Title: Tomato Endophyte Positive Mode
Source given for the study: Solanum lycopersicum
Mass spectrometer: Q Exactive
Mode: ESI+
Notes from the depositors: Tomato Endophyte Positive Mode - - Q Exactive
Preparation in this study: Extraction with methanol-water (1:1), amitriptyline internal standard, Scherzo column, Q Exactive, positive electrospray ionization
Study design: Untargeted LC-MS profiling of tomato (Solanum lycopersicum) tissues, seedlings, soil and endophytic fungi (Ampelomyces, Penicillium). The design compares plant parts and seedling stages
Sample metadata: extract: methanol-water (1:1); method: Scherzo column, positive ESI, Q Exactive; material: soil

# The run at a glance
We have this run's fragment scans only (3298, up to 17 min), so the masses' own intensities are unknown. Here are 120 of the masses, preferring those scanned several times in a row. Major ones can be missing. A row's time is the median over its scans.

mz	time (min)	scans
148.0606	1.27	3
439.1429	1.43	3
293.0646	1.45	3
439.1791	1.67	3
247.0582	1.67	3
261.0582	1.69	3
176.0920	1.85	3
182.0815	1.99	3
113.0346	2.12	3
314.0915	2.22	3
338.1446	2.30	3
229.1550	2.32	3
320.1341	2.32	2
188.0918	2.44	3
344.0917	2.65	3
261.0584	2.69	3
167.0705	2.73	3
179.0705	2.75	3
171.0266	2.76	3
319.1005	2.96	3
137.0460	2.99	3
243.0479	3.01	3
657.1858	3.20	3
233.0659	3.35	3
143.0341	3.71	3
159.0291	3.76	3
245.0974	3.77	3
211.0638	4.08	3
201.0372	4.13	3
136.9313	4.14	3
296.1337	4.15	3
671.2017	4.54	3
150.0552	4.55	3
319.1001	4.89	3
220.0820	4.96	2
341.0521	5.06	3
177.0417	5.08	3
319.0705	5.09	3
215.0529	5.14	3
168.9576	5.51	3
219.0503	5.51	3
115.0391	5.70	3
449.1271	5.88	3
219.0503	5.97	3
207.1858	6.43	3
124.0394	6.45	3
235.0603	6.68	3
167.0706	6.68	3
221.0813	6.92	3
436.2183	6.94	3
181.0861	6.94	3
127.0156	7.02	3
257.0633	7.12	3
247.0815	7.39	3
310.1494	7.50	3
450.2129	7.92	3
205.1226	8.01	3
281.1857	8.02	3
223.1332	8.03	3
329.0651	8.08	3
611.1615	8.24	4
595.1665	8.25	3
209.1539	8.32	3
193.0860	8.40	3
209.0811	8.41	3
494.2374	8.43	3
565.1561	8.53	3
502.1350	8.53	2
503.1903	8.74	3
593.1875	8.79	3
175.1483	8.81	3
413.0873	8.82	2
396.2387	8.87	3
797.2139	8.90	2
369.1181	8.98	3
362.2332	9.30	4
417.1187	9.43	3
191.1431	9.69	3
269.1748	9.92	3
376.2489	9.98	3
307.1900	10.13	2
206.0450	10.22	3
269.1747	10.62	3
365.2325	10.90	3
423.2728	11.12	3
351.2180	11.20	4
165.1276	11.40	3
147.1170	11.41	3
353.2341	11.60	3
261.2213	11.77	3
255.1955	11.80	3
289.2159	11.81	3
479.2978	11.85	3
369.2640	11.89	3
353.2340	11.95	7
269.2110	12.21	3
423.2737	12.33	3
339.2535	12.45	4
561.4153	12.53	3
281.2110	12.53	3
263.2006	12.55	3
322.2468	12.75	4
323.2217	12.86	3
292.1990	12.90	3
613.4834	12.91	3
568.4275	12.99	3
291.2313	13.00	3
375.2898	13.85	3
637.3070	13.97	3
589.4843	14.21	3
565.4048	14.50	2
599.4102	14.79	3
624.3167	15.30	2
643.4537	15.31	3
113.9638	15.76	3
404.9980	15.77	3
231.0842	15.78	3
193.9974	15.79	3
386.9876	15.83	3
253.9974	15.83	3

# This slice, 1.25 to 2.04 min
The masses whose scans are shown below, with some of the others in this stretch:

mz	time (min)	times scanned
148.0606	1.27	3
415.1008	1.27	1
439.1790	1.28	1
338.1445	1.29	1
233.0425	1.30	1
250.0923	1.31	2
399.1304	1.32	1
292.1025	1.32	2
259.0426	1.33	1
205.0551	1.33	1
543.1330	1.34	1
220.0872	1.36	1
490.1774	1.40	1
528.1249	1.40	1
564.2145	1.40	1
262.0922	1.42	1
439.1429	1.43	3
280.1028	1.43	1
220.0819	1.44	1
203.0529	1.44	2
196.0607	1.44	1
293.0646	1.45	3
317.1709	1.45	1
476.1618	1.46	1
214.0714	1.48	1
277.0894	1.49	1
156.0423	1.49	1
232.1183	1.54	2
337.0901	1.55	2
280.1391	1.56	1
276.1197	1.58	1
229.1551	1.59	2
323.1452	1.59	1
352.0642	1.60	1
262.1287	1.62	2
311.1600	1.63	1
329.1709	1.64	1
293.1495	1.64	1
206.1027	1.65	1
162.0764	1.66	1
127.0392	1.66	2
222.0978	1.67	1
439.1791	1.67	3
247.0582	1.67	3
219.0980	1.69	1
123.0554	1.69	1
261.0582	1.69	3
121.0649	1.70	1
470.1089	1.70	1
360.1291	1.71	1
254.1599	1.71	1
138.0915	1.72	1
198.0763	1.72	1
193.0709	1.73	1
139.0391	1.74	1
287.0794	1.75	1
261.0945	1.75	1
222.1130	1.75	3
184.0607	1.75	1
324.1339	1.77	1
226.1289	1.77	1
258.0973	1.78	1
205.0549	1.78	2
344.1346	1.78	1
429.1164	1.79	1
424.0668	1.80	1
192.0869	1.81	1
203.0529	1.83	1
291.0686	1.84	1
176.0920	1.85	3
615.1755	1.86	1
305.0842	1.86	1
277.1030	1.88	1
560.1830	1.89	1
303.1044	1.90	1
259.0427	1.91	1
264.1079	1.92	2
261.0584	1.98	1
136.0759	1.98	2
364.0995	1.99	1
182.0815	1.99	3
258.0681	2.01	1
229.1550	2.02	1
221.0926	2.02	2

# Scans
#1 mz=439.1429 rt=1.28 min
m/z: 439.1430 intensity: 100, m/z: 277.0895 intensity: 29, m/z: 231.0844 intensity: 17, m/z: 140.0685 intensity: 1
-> Ion C15H28NaO13+, likely [M+Na]+ of C15H28O13; structure open. Confidence 0.78.
Fragment ions: m/z 231.0844 C8H16NaO6+; m/z 277.0895 C9H18NaO8+; m/z 439.1430 C15H28NaO13+ precursor

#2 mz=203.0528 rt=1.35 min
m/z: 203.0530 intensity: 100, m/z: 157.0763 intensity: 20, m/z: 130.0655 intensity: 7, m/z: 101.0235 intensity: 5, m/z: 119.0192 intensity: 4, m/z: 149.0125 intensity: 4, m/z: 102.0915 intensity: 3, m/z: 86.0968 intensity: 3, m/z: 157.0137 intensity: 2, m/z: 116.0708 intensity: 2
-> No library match. Formula: undetermined. Low-mass fragments fit 157.0763 C10H9N2+, 157.0137 C6H5O5+, 130.0655 C9H8N+. Commonly read as 130.0655 (indole methylene), though other structures fit.

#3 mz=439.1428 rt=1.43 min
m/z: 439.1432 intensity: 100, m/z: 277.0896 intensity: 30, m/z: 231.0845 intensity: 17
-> Ion C15H28NaO13+, likely [M+Na]+ of C15H28O13; structure open. Confidence 0.78.
Fragment ions: m/z 231.0845 C8H16NaO6+; m/z 277.0896 C9H18NaO8+; m/z 439.1432 C15H28NaO13+ precursor

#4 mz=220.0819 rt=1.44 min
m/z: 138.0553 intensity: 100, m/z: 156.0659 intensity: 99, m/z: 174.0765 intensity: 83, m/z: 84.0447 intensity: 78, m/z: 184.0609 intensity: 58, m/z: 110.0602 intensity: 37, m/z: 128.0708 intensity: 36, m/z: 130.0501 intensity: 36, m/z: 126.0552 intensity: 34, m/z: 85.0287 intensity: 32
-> Ion C8H14NO6+, likely [M+H]+ of C8H13NO6; structure open. Confidence 0.87.
Fragment ions: m/z 84.0447 C4H6NO+; m/z 85.0287 C4H5O2+; m/z 110.0602 C6H8NO+; m/z 126.0552 C6H8NO2+ (C2H6O4 lost); m/z 128.0708 C6H10NO2+ (C2H4O4 lost); m/z 130.0501 C5H8NO3+ (C3H6O3 lost); m/z 138.0553 C7H8NO2+; m/z 156.0659 C7H10NO3+ (CH2O2 + H2O lost); m/z 174.0765 C7H12NO4+ (CH2O2 lost); m/z 184.0609 C8H10NO4+ (2 H2O lost)

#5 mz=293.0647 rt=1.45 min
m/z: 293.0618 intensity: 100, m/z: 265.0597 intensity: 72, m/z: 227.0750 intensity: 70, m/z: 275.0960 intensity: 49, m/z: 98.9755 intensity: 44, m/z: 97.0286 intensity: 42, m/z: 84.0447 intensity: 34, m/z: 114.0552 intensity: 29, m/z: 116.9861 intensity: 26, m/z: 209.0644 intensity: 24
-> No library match. Formula: undetermined. Low-mass fragments fit 114.0552 C5H8NO2+, 97.0286 C5H5O2+, 84.0447 C4H6NO+. Commonly read as 84.0447 (glutamate or glutamine fragment), though other structures fit.

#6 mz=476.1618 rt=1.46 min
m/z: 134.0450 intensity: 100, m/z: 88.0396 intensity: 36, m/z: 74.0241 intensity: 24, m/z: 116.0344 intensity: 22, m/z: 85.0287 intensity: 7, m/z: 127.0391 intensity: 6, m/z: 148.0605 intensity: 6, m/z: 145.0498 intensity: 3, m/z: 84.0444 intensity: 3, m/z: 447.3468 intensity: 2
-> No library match. Formula: undetermined. Low-mass fragments fit 127.0391 C6H7O3+, 116.0344 C4H6NO3+, 88.0396 C3H6NO2+, 85.0287 C4H5O2+, 74.0241 C2H4NO2+.

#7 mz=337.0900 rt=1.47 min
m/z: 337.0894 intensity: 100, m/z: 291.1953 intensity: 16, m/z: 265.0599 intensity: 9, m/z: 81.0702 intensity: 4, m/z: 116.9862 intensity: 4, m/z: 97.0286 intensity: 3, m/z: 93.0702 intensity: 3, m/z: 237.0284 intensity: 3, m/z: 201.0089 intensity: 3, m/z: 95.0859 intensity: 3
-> Ion formula probably C14H18NaO8+. The call may need more than this one scan.

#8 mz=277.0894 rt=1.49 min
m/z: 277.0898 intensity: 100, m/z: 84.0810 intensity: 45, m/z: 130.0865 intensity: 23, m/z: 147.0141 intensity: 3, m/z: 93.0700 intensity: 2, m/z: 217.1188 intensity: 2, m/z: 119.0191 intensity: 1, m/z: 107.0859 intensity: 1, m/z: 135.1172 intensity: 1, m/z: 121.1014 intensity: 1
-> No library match. Formula: undetermined. Low-mass fragments fit 130.0865 C6H12NO2+, 93.0700 C7H9+, 84.0810 C5H10N+. Commonly read as 84.0810 (lysine or pipecolate immonium), though other structures fit.

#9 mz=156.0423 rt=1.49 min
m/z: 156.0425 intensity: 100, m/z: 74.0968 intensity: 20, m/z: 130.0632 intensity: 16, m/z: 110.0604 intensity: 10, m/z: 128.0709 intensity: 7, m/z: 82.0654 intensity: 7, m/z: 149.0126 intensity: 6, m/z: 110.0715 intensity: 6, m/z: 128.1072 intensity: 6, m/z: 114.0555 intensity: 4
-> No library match. Formula: undetermined.

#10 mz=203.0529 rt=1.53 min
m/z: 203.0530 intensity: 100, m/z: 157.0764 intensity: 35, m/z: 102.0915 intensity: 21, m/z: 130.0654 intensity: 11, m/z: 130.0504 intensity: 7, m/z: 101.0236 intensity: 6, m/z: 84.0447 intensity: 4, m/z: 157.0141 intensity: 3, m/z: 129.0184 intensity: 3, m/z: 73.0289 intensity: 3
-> Ion formula probably C6H12NaO6+. A better scan would help confirm this.

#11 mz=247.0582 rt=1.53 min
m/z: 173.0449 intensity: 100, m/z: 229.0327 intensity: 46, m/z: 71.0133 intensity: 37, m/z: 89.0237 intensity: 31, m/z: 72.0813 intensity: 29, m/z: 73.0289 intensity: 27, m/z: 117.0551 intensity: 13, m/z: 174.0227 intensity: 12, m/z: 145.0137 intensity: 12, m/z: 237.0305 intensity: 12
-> Ion formula probably C11H12NaO5+. Another ion of the same compound would help confirm this. Confidence 0.51.
Fragment ions: m/z 71.0133 C3H3O2+; m/z 73.0289 C3H5O2+; m/z 89.0237 C3H5O3+; m/z 117.0551 C5H9O3+; m/z 145.0137 C5H5O5+; m/z 173.0449 C7H9O5+ (C4H3Na lost)

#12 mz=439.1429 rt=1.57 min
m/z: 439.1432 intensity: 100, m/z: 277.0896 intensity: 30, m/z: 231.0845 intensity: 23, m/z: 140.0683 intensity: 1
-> Ion C15H28NaO13+, likely [M+Na]+ of C15H28O13; structure open. Confidence 0.78.
Fragment ions: m/z 231.0845 C8H16NaO6+; m/z 277.0896 C9H18NaO8+; m/z 439.1432 C15H28NaO13+ precursor

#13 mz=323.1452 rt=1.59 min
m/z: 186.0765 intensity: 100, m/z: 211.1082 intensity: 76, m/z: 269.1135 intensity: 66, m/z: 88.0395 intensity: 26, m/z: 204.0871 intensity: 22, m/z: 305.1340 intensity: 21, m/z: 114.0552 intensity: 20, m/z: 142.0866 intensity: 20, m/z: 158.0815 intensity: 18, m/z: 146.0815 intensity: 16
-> [M+H]+ of C12H22N2O8; best candidate, uncertain: avenic acid A, O=C(O)C(O)CCNC(CCNC(CCO)C(=O)O)C(=O)O. Confidence 0.51.
Structure candidates for C12H22N2O8 [M+H]+, most likely first: avenic acid A, O=C(O)C(O)CCNC(CCNC(CCO)C(=O)O)C(=O)O (0.51); CC(O)C(NCCC(NCCC(O)C(=O)O)C(=O)O)C(=O)O (0.10); other (0.39)
Fragment ions: m/z 88.0395 C3H6NO2+; m/z 114.0552 C5H8NO2+; m/z 142.0866 C7H12NO2+; m/z 146.0815 C6H12NO3+; m/z 158.0815 C7H12NO3+; m/z 186.0765 C8H12NO4+; m/z 204.0871 C8H14NO5+; m/z 211.1082 C10H15N2O3+; m/z 269.1135 C12H17N2O5+ (3 H2O lost); m/z 305.1340 C12H21N2O7+ (H2O lost)

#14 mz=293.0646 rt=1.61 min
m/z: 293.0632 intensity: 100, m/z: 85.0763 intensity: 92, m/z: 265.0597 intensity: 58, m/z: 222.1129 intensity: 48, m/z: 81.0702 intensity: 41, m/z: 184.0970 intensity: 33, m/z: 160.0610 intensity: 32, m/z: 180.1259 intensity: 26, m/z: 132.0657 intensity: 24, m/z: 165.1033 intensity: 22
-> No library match. Formula: undetermined. Low-mass fragments fit 132.0657 C5H10NO3+, 85.0763 C4H9N2+, 81.0702 C6H9+.

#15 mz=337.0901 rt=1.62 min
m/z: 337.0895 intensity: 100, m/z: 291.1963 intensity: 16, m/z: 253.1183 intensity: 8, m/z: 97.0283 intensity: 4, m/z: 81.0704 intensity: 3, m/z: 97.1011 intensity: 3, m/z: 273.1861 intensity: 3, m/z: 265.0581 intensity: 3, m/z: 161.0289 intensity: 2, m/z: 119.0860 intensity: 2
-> Ion formula probably C14H18NaO8+. Another ion of the same compound would help confirm this.

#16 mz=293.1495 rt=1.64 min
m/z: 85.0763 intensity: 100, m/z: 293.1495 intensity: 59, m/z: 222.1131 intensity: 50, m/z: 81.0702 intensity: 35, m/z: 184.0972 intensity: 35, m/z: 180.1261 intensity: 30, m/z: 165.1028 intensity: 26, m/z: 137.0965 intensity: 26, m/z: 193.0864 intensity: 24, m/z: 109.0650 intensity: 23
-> Ion formula probably C15H21N2O4+. Confidence 0.63.
Fragment ions: m/z 81.0702 C6H9+; m/z 85.0763 C4H9N2+; m/z 109.0650 C7H9O+; m/z 137.0965 C9H13O+; m/z 165.1028 C9H13N2O+; m/z 180.1261 C10H16N2O+•; m/z 184.0972 C9H14NO3+; m/z 193.0864 C11H13O3+; m/z 222.1131 C12H16NO3+ (C3H5NO lost); m/z 293.1495 C15H21N2O4+ precursor

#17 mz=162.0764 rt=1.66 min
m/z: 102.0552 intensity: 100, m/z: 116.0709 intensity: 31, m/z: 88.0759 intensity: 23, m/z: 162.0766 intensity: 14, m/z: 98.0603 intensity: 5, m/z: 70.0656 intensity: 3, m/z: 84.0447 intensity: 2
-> Ion C6H12NO4+, likely [M+H]+ of C6H11NO4; structure open. Confidence 0.97.
Structure candidates for C6H11NO4 [M+H]+, most likely first: 2-(ethylamino)butanedioic acid, CCNC(CC(=O)O)C(=O)O (0.26); other (0.74)
Fragment ions: m/z 88.0759 C4H10NO+ (C2H2O3 lost); m/z 98.0603 C5H8NO+ (CH2O2 + H2O lost); m/z 102.0552 C4H8NO2+ (C2H4O2 lost); m/z 116.0709 C5H10NO2+ (CH2O2 lost); m/z 162.0766 C6H12NO4+ precursor

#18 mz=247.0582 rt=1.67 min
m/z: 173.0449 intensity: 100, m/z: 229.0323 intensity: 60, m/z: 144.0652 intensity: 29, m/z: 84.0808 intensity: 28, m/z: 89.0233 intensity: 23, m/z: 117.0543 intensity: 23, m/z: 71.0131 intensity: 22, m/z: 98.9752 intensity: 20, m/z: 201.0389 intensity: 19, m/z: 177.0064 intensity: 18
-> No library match. Formula: undetermined. Low-mass fragments fit 144.0652 C6H10NO3+, 117.0543 C5H9O3+, 89.0233 C3H5O3+, 84.0808 C5H10N+, 71.0131 C3H3O2+. Commonly read as 84.0808 (lysine or pipecolate immonium), though other structures fit.

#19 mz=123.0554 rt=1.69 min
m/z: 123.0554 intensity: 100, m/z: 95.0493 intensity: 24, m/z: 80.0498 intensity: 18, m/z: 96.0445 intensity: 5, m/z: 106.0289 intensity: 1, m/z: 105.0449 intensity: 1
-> [M+H]+ of C6H6N2O, probably Nicotinamide, NC(=O)c1cccnc1.

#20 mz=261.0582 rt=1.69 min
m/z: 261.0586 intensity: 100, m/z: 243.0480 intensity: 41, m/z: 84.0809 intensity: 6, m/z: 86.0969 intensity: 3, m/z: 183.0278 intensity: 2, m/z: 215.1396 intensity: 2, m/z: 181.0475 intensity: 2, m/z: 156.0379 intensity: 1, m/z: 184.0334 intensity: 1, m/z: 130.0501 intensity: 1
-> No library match. Formula: undetermined. Neutral losses: H2O to 243.0480.

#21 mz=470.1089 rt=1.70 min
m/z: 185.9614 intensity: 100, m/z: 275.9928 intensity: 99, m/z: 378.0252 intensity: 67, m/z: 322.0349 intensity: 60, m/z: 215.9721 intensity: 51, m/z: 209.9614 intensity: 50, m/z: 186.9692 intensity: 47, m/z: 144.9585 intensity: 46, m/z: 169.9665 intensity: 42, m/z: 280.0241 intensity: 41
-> Probably not a sample metabolite as such: iron adduct ion, FeC16H30O12+. Confidence 0.87.

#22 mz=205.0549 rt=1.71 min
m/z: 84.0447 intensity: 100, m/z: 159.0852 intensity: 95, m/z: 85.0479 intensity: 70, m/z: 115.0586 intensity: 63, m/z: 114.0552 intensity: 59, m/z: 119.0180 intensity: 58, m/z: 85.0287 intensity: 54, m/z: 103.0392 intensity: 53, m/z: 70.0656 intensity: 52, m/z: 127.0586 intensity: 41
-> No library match. Formula: undetermined. Low-mass fragments fit 103.0392 C4H7O3+, 85.0287 C4H5O2+.

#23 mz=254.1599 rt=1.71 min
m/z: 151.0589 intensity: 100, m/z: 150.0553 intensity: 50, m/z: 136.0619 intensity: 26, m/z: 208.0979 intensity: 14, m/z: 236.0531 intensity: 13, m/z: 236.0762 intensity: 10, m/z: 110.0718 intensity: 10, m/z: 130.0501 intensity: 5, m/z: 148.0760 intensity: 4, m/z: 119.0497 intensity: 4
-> Ion formula probably C11H20N5O2+. A better scan would help confirm this.

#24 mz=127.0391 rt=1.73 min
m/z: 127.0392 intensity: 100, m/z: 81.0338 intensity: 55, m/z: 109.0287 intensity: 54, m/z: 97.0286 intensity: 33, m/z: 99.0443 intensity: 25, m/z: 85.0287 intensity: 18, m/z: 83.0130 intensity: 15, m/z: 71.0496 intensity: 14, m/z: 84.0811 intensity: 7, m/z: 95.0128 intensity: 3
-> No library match. Formula: undetermined. Neutral losses: H2O to 109.0287, CO to 99.0443, CH2O to 97.0286, CH2O2 to 81.0338. Low-mass fragments fit 109.0287 C6H5O2+, 99.0443 C5H7O2+, 97.0286 C5H5O2+, 95.0128 C5H3O2+, 85.0287 C4H5O2+, 83.0130 C4H3O2+, 81.0338 C5H5O+, 71.0496 C4H7O+.

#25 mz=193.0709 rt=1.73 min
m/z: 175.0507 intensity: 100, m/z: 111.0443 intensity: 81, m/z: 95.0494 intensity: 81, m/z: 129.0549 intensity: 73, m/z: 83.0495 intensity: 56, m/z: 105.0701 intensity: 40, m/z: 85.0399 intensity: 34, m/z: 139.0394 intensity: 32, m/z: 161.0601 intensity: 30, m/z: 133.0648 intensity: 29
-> [M+H]+ of C7H12O6; best candidate, uncertain: Quinic acid, O=C(O)C1(O)CC(O)C(O)C(O)C1. Confidence 0.53.
Structure candidates for C7H12O6 [M+H]+, most likely first: Quinic acid, O=C(O)C1(O)CC(O)C(O)C(O)C1 (0.53); other (0.47)
Fragment ions: m/z 83.0495 C5H7O+; m/z 95.0494 C6H7O+; m/z 111.0443 C6H7O2+; m/z 129.0549 C6H9O3+ (CH2O2 + H2O lost); m/z 139.0394 C7H7O3+ (3 H2O lost)

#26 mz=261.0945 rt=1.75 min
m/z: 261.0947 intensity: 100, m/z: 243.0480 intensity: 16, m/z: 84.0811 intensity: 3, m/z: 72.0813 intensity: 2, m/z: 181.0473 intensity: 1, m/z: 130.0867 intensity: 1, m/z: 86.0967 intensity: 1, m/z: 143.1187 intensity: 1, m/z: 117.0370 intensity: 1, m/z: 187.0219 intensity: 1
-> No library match. Formula: undetermined. Low-mass fragments fit 130.0867 C6H12NO2+, 84.0811 C5H10N+, 72.0813 C4H10N+. Commonly read as 84.0811 (lysine or pipecolate immonium), though other structures fit.

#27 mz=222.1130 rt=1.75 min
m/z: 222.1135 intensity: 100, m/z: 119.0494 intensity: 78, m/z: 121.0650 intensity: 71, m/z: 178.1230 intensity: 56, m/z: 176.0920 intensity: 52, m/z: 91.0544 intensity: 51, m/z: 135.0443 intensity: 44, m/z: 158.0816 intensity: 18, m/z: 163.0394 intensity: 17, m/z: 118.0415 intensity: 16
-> Ion C12H16NO3+, likely [M+H]+ of C12H15NO3; structure open. Confidence 0.81.
Fragment ions: m/z 91.0544 C7H7+; m/z 118.0415 C8H6O+•; m/z 119.0494 C8H7O+; m/z 121.0650 C8H9O+; m/z 135.0443 C8H7O2+ (C4H9NO lost); m/z 158.0816 C7H12NO3+ (C5H4 lost); m/z 163.0394 C9H7O3+ (C3H9N lost); m/z 178.1230 C11H16NO+ (CO2 lost); m/z 222.1135 C12H16NO3+ precursor

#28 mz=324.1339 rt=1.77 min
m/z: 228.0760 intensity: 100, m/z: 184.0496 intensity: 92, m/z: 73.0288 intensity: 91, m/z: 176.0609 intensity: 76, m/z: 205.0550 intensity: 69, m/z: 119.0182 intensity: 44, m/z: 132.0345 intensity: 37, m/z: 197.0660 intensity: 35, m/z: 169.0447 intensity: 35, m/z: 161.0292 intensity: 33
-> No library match. Formula: undetermined. Low-mass fragments fit 73.0288 C3H5O2+.

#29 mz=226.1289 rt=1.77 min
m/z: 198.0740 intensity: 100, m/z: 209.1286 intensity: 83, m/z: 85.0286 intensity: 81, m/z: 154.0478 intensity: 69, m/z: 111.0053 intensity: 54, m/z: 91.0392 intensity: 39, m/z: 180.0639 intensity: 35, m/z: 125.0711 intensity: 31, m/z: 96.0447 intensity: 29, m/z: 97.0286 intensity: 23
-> Ion formula probably C8H20NO6+. Confidence 0.71.
Fragment ions: m/z 85.0286 C4H5O2+; m/z 91.0392 C3H7O3+; m/z 97.0286 C5H5O2+

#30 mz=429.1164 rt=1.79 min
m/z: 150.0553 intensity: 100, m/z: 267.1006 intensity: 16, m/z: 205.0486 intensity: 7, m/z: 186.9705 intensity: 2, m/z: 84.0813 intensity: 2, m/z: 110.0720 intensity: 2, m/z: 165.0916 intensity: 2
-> Ion formula probably C20H22NaO9+. A better scan would help confirm this. Some main peaks are unassigned, so the spectrum may be mixed.

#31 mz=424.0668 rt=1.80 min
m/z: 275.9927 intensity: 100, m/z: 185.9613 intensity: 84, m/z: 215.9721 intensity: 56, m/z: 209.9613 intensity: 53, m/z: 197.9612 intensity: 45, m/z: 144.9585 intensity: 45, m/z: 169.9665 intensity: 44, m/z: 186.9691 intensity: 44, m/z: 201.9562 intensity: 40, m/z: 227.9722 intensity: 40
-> Likely inorganic or metal-containing ion. Confidence 0.80.

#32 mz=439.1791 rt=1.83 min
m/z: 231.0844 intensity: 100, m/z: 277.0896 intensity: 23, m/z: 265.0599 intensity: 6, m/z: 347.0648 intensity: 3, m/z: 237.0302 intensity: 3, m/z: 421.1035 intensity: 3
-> Ion formula probably C16H32NaO12+. Another ion of the same compound would help confirm this. Confidence 0.69.
Fragment ions: m/z 231.0844 C8H16NaO6+; m/z 277.0896 C9H18NaO8+

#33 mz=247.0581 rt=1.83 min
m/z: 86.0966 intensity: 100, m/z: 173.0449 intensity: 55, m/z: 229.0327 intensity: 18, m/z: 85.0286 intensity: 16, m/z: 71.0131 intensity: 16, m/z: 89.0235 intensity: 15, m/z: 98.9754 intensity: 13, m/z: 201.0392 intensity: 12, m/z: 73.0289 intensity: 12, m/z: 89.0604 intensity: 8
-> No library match. Formula: undetermined. Low-mass fragments fit 89.0604 C4H9O2+, 89.0235 C3H5O3+, 86.0966 C5H12N+, 85.0286 C4H5O2+, 73.0289 C3H5O2+, 71.0131 C3H3O2+. Commonly read as 86.0966 (leucine or isoleucine immonium), though other structures fit.

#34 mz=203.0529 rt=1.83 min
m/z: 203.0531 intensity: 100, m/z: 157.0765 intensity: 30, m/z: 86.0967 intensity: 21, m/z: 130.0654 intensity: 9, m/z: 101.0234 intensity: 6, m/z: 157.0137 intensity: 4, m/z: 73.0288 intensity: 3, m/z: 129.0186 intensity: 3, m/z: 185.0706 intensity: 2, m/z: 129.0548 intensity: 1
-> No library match. Formula: undetermined. Low-mass fragments fit 157.0765 C10H9N2+, 157.0137 C6H5O5+, 130.0654 C9H8N+, 129.0186 C5H5O4+, 73.0288 C3H5O2+. Commonly read as 130.0654 (indole methylene), though other structures fit.

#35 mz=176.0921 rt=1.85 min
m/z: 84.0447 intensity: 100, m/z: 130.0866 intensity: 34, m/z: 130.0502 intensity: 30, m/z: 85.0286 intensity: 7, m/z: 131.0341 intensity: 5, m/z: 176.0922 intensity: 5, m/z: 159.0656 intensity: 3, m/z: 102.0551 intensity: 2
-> [M+H]+ of C7H13NO4, probably Poly(gamma-ethyl L-glutamate), CCOC(=O)CCC(N)C(=O)O. Confidence 0.77.
Structure candidates for C7H13NO4 [M+H]+, most likely first: Poly(gamma-ethyl L-glutamate), CCOC(=O)CCC(N)C(=O)O (0.77); other (0.23)
Fragment ions: m/z 84.0447 C4H6NO+ (C3H8O3 lost); m/z 85.0286 C4H5O2+ (C3H9NO2 lost); m/z 130.0502 C5H8NO3+ (C2H6O lost); m/z 130.0866 C6H12NO2+ (CH2O2 lost); m/z 131.0341 C5H7O4+ (C2H7N lost); m/z 176.0922 C7H14NO4+ precursor

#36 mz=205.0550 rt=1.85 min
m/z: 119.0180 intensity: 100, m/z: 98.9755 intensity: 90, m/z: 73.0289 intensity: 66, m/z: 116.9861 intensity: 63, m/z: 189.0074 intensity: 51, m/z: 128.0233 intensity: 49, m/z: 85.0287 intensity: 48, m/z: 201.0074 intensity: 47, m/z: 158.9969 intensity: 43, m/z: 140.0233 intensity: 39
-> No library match. Formula: undetermined. Low-mass fragments fit 85.0287 C4H5O2+, 73.0289 C3H5O2+.

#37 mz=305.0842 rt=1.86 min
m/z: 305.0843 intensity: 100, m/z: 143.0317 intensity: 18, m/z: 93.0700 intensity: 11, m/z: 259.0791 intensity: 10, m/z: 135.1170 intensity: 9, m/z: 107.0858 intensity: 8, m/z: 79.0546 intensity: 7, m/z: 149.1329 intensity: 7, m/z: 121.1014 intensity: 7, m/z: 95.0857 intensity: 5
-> Ion C10H18NaO9+, likely [M+Na]+ of C10H18O9; structure open. A better scan would help confirm this. Confidence 0.88.
Structure candidates for C10H18O9 [M+Na]+, most likely first: O=C(O)C(O)CCOC1OC(CO)C(O)C(O)C1O (in silico) (0.10); CC(O)(COC1OC(CO)C(O)C(O)C1O)C(=O)O (0.03); other (0.87)
Fragment ions: m/z 79.0546 C6H7+; m/z 93.0700 C7H9+; m/z 95.0857 C7H11+; m/z 107.0858 C8H11+; m/z 143.0317 C4H8NaO4+; m/z 259.0791 C9H16NaO7+ (CH2O2 lost); m/z 305.0843 C10H18NaO9+ precursor

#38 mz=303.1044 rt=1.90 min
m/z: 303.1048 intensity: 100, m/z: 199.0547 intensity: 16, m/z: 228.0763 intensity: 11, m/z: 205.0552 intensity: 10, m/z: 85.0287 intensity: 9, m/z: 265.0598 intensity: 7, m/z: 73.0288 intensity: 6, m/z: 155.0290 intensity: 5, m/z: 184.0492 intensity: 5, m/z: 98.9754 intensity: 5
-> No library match. Formula: undetermined. Low-mass fragments fit 85.0287 C4H5O2+, 73.0288 C3H5O2+.

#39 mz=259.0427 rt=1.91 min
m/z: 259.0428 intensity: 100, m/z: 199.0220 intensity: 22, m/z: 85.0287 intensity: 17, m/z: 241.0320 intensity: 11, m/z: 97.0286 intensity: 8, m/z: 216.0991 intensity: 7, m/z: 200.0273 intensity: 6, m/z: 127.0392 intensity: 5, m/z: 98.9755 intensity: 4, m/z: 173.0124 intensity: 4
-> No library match. Formula: undetermined. Neutral losses: H2O to 241.0320, C2H4O2 to 199.0220. Low-mass fragments fit 127.0392 C6H7O3+, 97.0286 C5H5O2+, 85.0287 C4H5O2+.

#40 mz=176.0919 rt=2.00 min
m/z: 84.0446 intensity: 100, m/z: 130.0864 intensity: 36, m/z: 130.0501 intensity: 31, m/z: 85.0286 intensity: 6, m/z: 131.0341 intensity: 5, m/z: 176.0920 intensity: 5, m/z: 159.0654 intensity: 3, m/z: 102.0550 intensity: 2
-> [M+H]+ of C7H13NO4, probably Poly(gamma-ethyl L-glutamate), CCOC(=O)CCC(N)C(=O)O. Confidence 0.77.
Structure candidates for C7H13NO4 [M+H]+, most likely first: Poly(gamma-ethyl L-glutamate), CCOC(=O)CCC(N)C(=O)O (0.77); other (0.23)
Fragment ions: m/z 84.0446 C4H6NO+ (C3H8O3 lost); m/z 85.0286 C4H5O2+ (C3H9NO2 lost); m/z 130.0501 C5H8NO3+ (C2H6O lost); m/z 130.0864 C6H12NO2+ (CH2O2 lost); m/z 131.0341 C5H7O4+ (C2H7N lost); m/z 176.0920 C7H14NO4+ precursor

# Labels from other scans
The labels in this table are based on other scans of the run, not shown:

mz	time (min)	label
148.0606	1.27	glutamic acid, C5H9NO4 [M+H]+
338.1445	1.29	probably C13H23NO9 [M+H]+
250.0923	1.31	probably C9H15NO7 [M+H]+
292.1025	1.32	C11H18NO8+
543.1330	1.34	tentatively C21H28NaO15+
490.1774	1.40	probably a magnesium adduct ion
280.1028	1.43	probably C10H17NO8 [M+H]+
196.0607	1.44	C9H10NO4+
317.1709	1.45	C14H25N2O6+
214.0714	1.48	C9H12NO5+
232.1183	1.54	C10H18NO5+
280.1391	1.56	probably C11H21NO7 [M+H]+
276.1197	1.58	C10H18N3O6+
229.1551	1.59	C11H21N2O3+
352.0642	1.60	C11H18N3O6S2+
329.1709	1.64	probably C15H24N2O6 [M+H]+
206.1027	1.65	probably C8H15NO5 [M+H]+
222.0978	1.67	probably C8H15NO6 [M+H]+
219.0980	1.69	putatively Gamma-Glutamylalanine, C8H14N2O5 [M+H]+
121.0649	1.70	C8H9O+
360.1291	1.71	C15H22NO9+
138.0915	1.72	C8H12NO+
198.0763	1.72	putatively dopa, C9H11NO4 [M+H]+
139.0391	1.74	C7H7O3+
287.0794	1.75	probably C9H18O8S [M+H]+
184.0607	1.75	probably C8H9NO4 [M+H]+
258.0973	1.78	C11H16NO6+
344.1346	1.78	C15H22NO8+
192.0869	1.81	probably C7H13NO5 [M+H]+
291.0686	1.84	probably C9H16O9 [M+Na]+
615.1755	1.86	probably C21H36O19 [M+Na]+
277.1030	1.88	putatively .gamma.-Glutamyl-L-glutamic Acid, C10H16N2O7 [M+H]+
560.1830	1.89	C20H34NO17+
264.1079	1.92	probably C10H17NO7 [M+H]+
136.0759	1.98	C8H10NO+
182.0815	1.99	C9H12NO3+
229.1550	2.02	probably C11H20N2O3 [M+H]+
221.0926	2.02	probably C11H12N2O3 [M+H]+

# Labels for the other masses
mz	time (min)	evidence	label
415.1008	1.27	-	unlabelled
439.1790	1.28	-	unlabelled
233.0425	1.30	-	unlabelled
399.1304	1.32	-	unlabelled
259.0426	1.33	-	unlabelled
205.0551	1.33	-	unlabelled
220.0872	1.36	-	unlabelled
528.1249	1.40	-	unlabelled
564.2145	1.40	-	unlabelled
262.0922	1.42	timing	probably [M+H-H2O]+ of the molecule that gives 280.1028 (C10H17NO8)
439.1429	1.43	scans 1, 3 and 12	probably C15H28O13 [M+Na]+
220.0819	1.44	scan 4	probably C8H13NO6 [M+H]+
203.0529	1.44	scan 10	tentatively C6H12NaO6+
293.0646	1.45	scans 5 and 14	unlabelled
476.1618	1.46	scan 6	unlabelled
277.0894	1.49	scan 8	unlabelled
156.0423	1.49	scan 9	unlabelled
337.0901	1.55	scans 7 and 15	tentatively C14H18NaO8+
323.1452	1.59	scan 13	tentatively avenic acid A, C12H22N2O8 [M+H]+
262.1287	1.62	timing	probably [M+H-H2O]+ of the molecule that gives 280.1391 (C11H21NO7)
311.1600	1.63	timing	probably [M+H-H2O]+ of the molecule that gives 329.1709 (C15H24N2O6)
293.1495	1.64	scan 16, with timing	probably [M+H-2H2O]+ of the molecule that gives 329.1709 (C15H24N2O6)
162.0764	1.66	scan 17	probably C6H11NO4 [M+H]+
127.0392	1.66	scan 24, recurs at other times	unlabelled (perhaps background, or a peak's tail)
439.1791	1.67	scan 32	tentatively C16H32NaO12+
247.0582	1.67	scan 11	tentatively C11H12NaO5+
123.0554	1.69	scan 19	likely Nicotinamide, C6H6N2O [M+H]+
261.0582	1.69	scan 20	unlabelled
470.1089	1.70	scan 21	probably an iron adduct ion
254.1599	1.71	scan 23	tentatively C11H20N5O2+
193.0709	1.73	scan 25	tentatively Quinic acid, C7H12O6 [M+H]+
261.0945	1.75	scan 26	unlabelled
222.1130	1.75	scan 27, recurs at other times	probably C12H15NO3 [M+H]+ (perhaps background, or a peak's tail)
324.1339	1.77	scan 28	unlabelled
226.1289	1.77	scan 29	tentatively C8H20NO6+
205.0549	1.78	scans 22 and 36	unlabelled
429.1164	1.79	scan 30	tentatively C20H22NaO9+ (the spectrum may be mixed)
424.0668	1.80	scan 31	probably an inorganic or metal-containing ion
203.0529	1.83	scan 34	unlabelled
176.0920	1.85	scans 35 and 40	likely Poly(gamma-ethyl L-glutamate), C7H13NO4 [M+H]+
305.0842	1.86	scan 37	probably C10H18O9 [M+Na]+
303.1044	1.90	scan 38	unlabelled
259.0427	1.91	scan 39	unlabelled
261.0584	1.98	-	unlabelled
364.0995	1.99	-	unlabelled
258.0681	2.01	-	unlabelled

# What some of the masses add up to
- At 1.43 min, 2 masses probably come from one molecule, C10H17NO8: 280.1028 [M+H]+ and 262.0922 [M+H-H2O]+.
- At 1.56 min, 2 masses probably come from one molecule, C11H21NO7: 280.1391 [M+H]+ and 262.1287 [M+H-H2O]+.
- At 1.64 min, 3 masses probably come from one molecule, C15H24N2O6: 329.1709 [M+H]+, 311.1600 [M+H-H2O]+ and 293.1495 [M+H-2H2O]+.